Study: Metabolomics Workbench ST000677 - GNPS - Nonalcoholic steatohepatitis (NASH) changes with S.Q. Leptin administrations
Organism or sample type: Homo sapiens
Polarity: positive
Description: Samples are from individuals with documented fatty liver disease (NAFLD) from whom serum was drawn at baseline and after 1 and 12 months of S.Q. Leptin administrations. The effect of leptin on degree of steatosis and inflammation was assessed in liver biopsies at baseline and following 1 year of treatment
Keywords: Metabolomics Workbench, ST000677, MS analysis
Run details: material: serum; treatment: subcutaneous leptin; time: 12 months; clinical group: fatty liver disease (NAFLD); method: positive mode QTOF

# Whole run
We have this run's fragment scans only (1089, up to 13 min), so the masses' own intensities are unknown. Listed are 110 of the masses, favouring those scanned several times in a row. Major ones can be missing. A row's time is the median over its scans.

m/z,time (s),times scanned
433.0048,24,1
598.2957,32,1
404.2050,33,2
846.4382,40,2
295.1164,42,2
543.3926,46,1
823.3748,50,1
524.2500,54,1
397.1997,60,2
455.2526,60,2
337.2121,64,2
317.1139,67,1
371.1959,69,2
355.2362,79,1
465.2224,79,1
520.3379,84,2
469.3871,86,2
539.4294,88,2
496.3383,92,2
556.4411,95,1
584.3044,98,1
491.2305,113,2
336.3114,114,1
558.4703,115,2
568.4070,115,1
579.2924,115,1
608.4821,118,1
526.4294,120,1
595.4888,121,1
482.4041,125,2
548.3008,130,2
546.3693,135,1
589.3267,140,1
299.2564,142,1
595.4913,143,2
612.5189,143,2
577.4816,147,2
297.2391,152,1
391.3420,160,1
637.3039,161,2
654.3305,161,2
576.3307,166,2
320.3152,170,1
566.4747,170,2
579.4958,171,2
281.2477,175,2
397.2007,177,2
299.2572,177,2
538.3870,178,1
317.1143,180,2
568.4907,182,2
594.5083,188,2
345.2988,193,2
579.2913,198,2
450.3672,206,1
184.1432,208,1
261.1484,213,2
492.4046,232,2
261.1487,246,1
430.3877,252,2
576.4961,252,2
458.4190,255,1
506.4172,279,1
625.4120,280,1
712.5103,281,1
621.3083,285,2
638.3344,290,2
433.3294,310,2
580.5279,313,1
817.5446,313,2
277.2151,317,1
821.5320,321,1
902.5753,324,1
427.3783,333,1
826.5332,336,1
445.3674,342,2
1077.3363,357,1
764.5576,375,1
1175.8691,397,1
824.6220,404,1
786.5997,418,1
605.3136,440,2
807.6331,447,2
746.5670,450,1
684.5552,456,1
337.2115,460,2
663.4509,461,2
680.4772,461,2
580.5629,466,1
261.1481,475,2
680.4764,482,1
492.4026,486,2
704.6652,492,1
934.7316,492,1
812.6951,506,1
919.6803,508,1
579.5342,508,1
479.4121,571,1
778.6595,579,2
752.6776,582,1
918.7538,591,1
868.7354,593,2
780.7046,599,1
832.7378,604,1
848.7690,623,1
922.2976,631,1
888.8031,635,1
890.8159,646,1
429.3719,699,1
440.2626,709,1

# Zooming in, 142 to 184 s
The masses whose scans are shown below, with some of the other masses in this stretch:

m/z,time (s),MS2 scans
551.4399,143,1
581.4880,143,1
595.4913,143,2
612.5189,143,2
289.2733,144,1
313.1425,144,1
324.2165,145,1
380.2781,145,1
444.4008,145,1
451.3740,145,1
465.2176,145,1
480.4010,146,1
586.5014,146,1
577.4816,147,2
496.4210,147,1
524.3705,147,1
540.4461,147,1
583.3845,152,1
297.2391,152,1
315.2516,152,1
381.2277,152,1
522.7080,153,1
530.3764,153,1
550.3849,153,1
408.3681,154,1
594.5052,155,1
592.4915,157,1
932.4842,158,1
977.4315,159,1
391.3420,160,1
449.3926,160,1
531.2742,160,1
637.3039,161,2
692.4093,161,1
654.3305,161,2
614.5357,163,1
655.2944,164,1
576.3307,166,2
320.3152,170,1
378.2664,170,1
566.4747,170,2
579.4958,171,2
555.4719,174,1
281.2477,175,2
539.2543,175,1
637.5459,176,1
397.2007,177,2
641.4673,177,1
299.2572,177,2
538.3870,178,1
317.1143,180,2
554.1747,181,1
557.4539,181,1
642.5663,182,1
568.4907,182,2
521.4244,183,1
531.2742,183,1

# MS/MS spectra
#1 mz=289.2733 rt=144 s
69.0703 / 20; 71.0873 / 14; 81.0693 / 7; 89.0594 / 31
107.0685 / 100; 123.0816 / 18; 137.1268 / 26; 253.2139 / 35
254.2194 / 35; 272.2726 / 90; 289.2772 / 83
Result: Low-mass fragments fit 89.0594 C4H9O2+, 81.0693 C6H9+, 69.0703 C5H9+. Commonly read as 89.0594 (polyethylene glycol unit), though other structures fit.

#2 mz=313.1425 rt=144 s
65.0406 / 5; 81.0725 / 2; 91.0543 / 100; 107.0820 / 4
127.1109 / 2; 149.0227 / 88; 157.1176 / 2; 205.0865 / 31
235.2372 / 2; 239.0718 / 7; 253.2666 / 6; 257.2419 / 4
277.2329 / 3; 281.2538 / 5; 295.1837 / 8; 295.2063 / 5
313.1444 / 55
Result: [M+H]+ of C19H20O4; probably Benzyl butyl phthalate, CCCCOC(=O)c1ccccc1C(=O)OCc1ccccc1 or a near isomer. A better scan would help confirm this.
Peaks:
m/z 91.0543 C7H7+
m/z 149.0227 C8H5O3+
m/z 205.0865 C12H13O3+
m/z 313.1444 precursor

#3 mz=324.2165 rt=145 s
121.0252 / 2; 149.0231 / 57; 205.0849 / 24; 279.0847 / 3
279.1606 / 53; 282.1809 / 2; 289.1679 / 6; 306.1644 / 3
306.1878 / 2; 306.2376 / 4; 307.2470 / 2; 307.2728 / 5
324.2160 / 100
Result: The ion is C18H30NO4+. A better scan would help confirm this.
Peaks:
m/z 149.0231 C8H5O3+
m/z 279.1606 C16H23O4+
m/z 324.2160 precursor

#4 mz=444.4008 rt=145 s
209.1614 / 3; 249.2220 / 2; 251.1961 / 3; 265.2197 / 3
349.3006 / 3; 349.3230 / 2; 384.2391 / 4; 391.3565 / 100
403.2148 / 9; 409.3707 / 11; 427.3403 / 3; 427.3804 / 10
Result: Candidate ion formulas, none certain: C26H54NO4+, score 0.21.

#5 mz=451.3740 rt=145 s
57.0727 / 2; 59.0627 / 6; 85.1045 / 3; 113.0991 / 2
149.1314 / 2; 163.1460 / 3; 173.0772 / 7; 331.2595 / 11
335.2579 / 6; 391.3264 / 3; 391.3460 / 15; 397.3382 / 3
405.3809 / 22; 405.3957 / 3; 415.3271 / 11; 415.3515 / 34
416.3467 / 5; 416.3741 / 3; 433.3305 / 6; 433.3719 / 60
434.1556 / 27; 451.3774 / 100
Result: Best ion formula, uncertain: C28H51O4+. A better scan would help confirm this.

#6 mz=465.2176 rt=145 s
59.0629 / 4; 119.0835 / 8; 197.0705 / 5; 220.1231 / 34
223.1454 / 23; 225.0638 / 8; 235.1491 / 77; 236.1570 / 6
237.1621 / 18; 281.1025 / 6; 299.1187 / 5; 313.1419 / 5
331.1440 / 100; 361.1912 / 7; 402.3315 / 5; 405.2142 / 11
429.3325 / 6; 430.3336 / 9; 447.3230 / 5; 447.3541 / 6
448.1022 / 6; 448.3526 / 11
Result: Candidate ion formulas, none certain: C30H29N2O3+, score 0.11.

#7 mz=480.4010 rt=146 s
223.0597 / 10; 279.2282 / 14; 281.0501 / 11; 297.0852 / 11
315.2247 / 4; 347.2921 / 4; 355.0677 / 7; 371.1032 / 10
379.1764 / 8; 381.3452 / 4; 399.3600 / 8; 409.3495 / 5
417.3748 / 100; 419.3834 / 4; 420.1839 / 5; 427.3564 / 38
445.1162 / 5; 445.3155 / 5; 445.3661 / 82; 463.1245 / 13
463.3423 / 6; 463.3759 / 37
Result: Neutral losses: NH3 to 463.3759, H2O + NH3 to 445.3661. Candidate ion formulas, none certain: C29H54NO4+, score 0.45.

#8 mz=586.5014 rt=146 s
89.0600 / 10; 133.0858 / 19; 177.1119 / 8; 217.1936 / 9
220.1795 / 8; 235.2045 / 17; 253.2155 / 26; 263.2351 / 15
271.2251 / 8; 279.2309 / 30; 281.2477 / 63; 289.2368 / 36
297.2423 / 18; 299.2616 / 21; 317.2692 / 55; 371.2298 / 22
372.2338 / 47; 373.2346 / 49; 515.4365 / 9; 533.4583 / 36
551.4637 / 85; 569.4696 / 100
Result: Best ion formula, uncertain: C34H68NO6+.
Peaks:
m/z 217.1936 C16H25+
m/z 235.2045 C16H27O+
m/z 253.2155 C16H29O2+
m/z 263.2351 C18H31O+
m/z 271.2251 C16H31O3+
m/z 279.2309 C18H31O2+
m/z 281.2477 C18H33O2+
m/z 289.2368 C16H33O4+
m/z 297.2423 C18H33O3+
m/z 299.2616 C21H33N+•
m/z 317.2692 C18H37O4+
m/z 533.4583 C34H61O4+
m/z 551.4637 C34H63O5+

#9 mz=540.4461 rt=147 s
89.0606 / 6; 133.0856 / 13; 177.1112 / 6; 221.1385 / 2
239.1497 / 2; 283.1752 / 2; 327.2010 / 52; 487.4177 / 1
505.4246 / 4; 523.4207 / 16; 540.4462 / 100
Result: C28H62NO8+; most likely C28H58O8 as [M+NH4]+. No structure assigned.
Ranked candidates for C28H58O8 [M+NH4]+:
CCCCCCCCCCCCCCOCCOCCOCCOCCOCCOCCOCCO, p=0.26
CCCCCCCCCCCCC(C)OCCOCCOCCOCCOCCOCCOCCO (in silico), p=0.06
none of these, p=0.68
Peaks:
m/z 283.1752 C12H27O7+
m/z 327.2010 C14H31O8+
m/z 523.4207 C28H59O8+
m/z 540.4462 precursor

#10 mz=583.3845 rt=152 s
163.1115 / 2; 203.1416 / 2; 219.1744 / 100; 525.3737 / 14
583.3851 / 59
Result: Best ion formula, uncertain: C33H51N4O5+.
Ranked candidates for C33H47N3O5 [M+NH4]+:
CC(C)(C)c1cc(Cn2c(=O)[nH]c(=O)n(Cc3cc(C(C)(C)C)c(O)c(C(C)(C)C)c3)c2=O)cc(C(C)(C)C)c1O, p=0.46
none of these, p=0.54
Peaks:
m/z 219.1744 C15H23O+
m/z 583.3851 precursor

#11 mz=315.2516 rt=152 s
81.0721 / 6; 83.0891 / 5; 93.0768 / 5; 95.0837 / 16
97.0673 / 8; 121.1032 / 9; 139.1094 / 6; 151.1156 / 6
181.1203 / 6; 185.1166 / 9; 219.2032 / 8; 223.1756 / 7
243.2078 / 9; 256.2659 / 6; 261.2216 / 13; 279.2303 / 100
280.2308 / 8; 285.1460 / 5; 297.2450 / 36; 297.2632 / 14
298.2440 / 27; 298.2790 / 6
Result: The ion is C18H35O4+. A better scan would help confirm this.
Ranked candidates for C18H34O4 [M+H]+:
Dibutyl sebacate, CCCCOC(=O)CCCCCCCCC(=O)OCCCC, p=0.23
none of these, p=0.77
Peaks:
m/z 185.1166 C10H17O3+
m/z 261.2216 C18H29O+
m/z 279.2303 C18H31O2+

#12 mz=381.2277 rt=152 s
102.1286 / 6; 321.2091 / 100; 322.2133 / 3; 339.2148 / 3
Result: Low-mass fragments fit 102.1286 C6H16N+. Candidate ion formulas, none certain: C22H29N4O2+, score 0.20.

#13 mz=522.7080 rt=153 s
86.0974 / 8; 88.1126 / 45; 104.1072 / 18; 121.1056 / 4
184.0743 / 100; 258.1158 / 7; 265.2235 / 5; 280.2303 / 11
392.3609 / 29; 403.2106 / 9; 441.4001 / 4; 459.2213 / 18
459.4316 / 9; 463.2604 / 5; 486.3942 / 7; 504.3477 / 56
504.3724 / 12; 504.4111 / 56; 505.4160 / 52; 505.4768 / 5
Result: Low-mass fragments fit 104.1072 C5H14NO+, 88.1126 C5H14N+, 86.0974 C5H12N+. Commonly read as 104.1072 (choline), though other structures fit.

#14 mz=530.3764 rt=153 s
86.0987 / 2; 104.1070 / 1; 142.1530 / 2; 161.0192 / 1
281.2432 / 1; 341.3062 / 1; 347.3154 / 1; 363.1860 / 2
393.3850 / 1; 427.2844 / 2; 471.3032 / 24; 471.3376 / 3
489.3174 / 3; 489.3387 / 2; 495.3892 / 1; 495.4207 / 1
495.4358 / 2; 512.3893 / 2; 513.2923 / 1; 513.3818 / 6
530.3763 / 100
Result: Neutral losses: C3H9N to 471.3032. Low-mass fragments fit 104.1070 C5H14NO+.

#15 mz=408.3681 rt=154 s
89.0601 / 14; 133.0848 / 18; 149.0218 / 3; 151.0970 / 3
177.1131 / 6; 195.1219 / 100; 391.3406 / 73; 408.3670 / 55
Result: Tentatively 2-[2-[2-(2-tetradecoxyethoxy)ethoxy]ethoxy]ethanol, CCCCCCCCCCCCCCOCCOCCOCCOCCO or a related isomer (C22H46O5, [M+NH4]+). Likely class: Organooxygen compounds.
Peaks:
m/z 195.1219 C8H19O5+
m/z 391.3406 C22H47O5+
m/z 408.3670 precursor

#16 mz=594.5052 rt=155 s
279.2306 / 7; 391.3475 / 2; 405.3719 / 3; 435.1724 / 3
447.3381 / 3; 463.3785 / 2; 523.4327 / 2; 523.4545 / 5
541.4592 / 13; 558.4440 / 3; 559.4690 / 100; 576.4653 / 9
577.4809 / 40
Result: C36H68NO5+; most likely C36H64O5 as [M+NH4]+. No structure assigned.
Peaks:
m/z 279.2306 C18H31O2+
m/z 541.4592 C36H61O3+
m/z 559.4690 C36H63O4+
m/z 577.4809 C36H65O5+

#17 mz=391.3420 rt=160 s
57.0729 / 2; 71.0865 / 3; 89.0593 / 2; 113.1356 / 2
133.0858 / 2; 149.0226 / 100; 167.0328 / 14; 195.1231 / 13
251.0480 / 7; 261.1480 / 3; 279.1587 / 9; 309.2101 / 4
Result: Best ion formula, uncertain: C22H47O5+. The call may need more than this one scan.

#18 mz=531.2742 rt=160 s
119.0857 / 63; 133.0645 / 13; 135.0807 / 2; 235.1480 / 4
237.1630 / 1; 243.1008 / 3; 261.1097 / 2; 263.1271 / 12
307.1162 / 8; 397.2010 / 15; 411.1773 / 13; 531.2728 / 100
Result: Low-mass fragments fit 119.0857 C9H11+. Candidate ion formulas, none certain: C33H39O6+, score 0.27; C28H44NaO6S+, score 0.14; C30H43O6S+, score 0.08.

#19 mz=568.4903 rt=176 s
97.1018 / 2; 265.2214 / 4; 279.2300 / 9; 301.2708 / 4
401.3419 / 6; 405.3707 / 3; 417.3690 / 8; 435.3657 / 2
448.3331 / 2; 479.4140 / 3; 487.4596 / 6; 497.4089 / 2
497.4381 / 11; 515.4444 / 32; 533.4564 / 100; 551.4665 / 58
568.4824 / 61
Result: Neutral losses: NH3 to 551.4665, H2O + NH3 to 533.4564. Candidate ion formulas, none certain: C34H66NO5+, score 0.79. If right, neutral C34H62O5, [M+NH4]+. Under C34H66NO5+: assigned product ions: 551.4665 C34H63O5+, 533.4564 C34H61O4+, 515.4444 C34H59O3+, 497.4381 C34H57O2+, 279.2300 C18H31O2+.

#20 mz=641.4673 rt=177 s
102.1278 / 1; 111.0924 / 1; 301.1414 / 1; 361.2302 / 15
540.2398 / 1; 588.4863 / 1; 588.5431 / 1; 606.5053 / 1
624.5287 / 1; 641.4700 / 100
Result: Low-mass fragments fit 111.0924 C6H11N2+, 102.1278 C6H16N+.

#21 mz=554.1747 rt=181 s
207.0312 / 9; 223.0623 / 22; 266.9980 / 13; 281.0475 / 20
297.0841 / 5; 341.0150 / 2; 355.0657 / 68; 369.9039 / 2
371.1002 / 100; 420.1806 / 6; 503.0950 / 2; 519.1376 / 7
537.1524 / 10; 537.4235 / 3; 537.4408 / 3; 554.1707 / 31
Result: Likely siloxane background ion.

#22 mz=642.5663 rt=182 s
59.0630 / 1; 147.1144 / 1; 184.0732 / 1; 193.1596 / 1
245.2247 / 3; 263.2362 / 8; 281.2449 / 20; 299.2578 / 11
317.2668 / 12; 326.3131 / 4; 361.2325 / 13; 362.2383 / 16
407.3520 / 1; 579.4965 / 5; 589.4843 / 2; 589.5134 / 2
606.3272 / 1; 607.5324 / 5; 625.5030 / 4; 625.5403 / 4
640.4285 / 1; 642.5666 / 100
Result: Neutral losses: NH3 to 625.5403, H2O + NH3 to 607.5324.

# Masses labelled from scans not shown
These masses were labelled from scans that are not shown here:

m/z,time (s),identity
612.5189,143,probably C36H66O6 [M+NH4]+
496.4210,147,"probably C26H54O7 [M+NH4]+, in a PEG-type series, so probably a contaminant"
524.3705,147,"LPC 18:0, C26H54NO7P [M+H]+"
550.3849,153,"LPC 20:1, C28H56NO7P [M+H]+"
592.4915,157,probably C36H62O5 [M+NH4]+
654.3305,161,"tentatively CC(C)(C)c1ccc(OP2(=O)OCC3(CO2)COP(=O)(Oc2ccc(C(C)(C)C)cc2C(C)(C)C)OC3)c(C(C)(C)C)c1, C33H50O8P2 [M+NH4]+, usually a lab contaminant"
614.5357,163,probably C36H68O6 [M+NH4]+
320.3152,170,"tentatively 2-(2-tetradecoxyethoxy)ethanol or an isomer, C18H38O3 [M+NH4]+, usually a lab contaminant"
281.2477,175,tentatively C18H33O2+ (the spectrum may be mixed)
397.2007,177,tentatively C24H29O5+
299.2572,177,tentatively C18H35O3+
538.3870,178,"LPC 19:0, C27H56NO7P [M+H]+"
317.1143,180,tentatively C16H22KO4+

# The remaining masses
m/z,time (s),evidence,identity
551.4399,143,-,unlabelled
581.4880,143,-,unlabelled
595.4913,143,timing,probably [M+H]+ of the molecule that gives 612.5189 (C36H66O6)
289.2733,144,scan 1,unlabelled
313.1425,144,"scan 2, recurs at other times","likely Benzyl butyl phthalate or an isomer, C19H20O4 [M+H]+, usually a lab contaminant (perhaps background, or a peak's tail)"
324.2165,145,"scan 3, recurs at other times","probably C18H30NO4+ (perhaps background, or a peak's tail)"
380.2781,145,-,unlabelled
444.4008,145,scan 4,unlabelled
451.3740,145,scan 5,tentatively C28H51O4+
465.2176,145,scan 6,unlabelled
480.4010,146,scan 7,unlabelled
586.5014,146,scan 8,tentatively C34H68NO6+
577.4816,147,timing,probably [M+H-H2O]+ of the molecule that gives 612.5189 (C36H66O6)
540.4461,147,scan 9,"probably C28H58O8 [M+NH4]+, in a PEG-type series, so probably a contaminant"
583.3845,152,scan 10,tentatively C33H51N4O5+
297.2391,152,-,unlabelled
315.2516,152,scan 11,probably C18H35O4+
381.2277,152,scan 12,unlabelled
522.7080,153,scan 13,unlabelled
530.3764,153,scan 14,unlabelled
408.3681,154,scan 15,"tentatively 2-[2-[2-(2-tetradecoxyethoxy)ethoxy]ethoxy]ethanol or an isomer, C22H46O5 [M+NH4]+, usually a lab contaminant"
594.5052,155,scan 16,probably C36H64O5 [M+NH4]+
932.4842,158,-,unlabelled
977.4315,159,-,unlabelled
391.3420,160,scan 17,tentatively C22H47O5+
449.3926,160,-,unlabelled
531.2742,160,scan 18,unlabelled
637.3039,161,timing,"probably [M+H]+ of the molecule that gives 654.3305 (C33H50O8P2), usually a lab contaminant"
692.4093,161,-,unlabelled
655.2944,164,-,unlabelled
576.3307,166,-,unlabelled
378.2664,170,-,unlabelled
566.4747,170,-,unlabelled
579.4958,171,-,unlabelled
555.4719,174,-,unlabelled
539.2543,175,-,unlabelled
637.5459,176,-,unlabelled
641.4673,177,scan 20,unlabelled
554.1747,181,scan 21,probably a siloxane background ion
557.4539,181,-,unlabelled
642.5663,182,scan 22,unlabelled
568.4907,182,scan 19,unlabelled
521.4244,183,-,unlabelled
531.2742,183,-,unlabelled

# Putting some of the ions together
- At 143 s, 3 masses probably come from one molecule, C36H66O6: 612.5189 [M+NH4]+, 595.4913 [M+H]+ and 577.4816 [M+H-H2O]+.
- At 161 s, 2 masses probably come from one molecule, tentatively CC(C)(C)c1ccc(OP2(=O)OCC3(CO2)COP(=O)(Oc2ccc(C(C)(C)C)cc2C(C)(C)C)OC3)c(C(C)(C)C)c1 (C33H50O8P2), usually a lab contaminant: 654.3305 [M+NH4]+ and 637.3039 [M+H]+.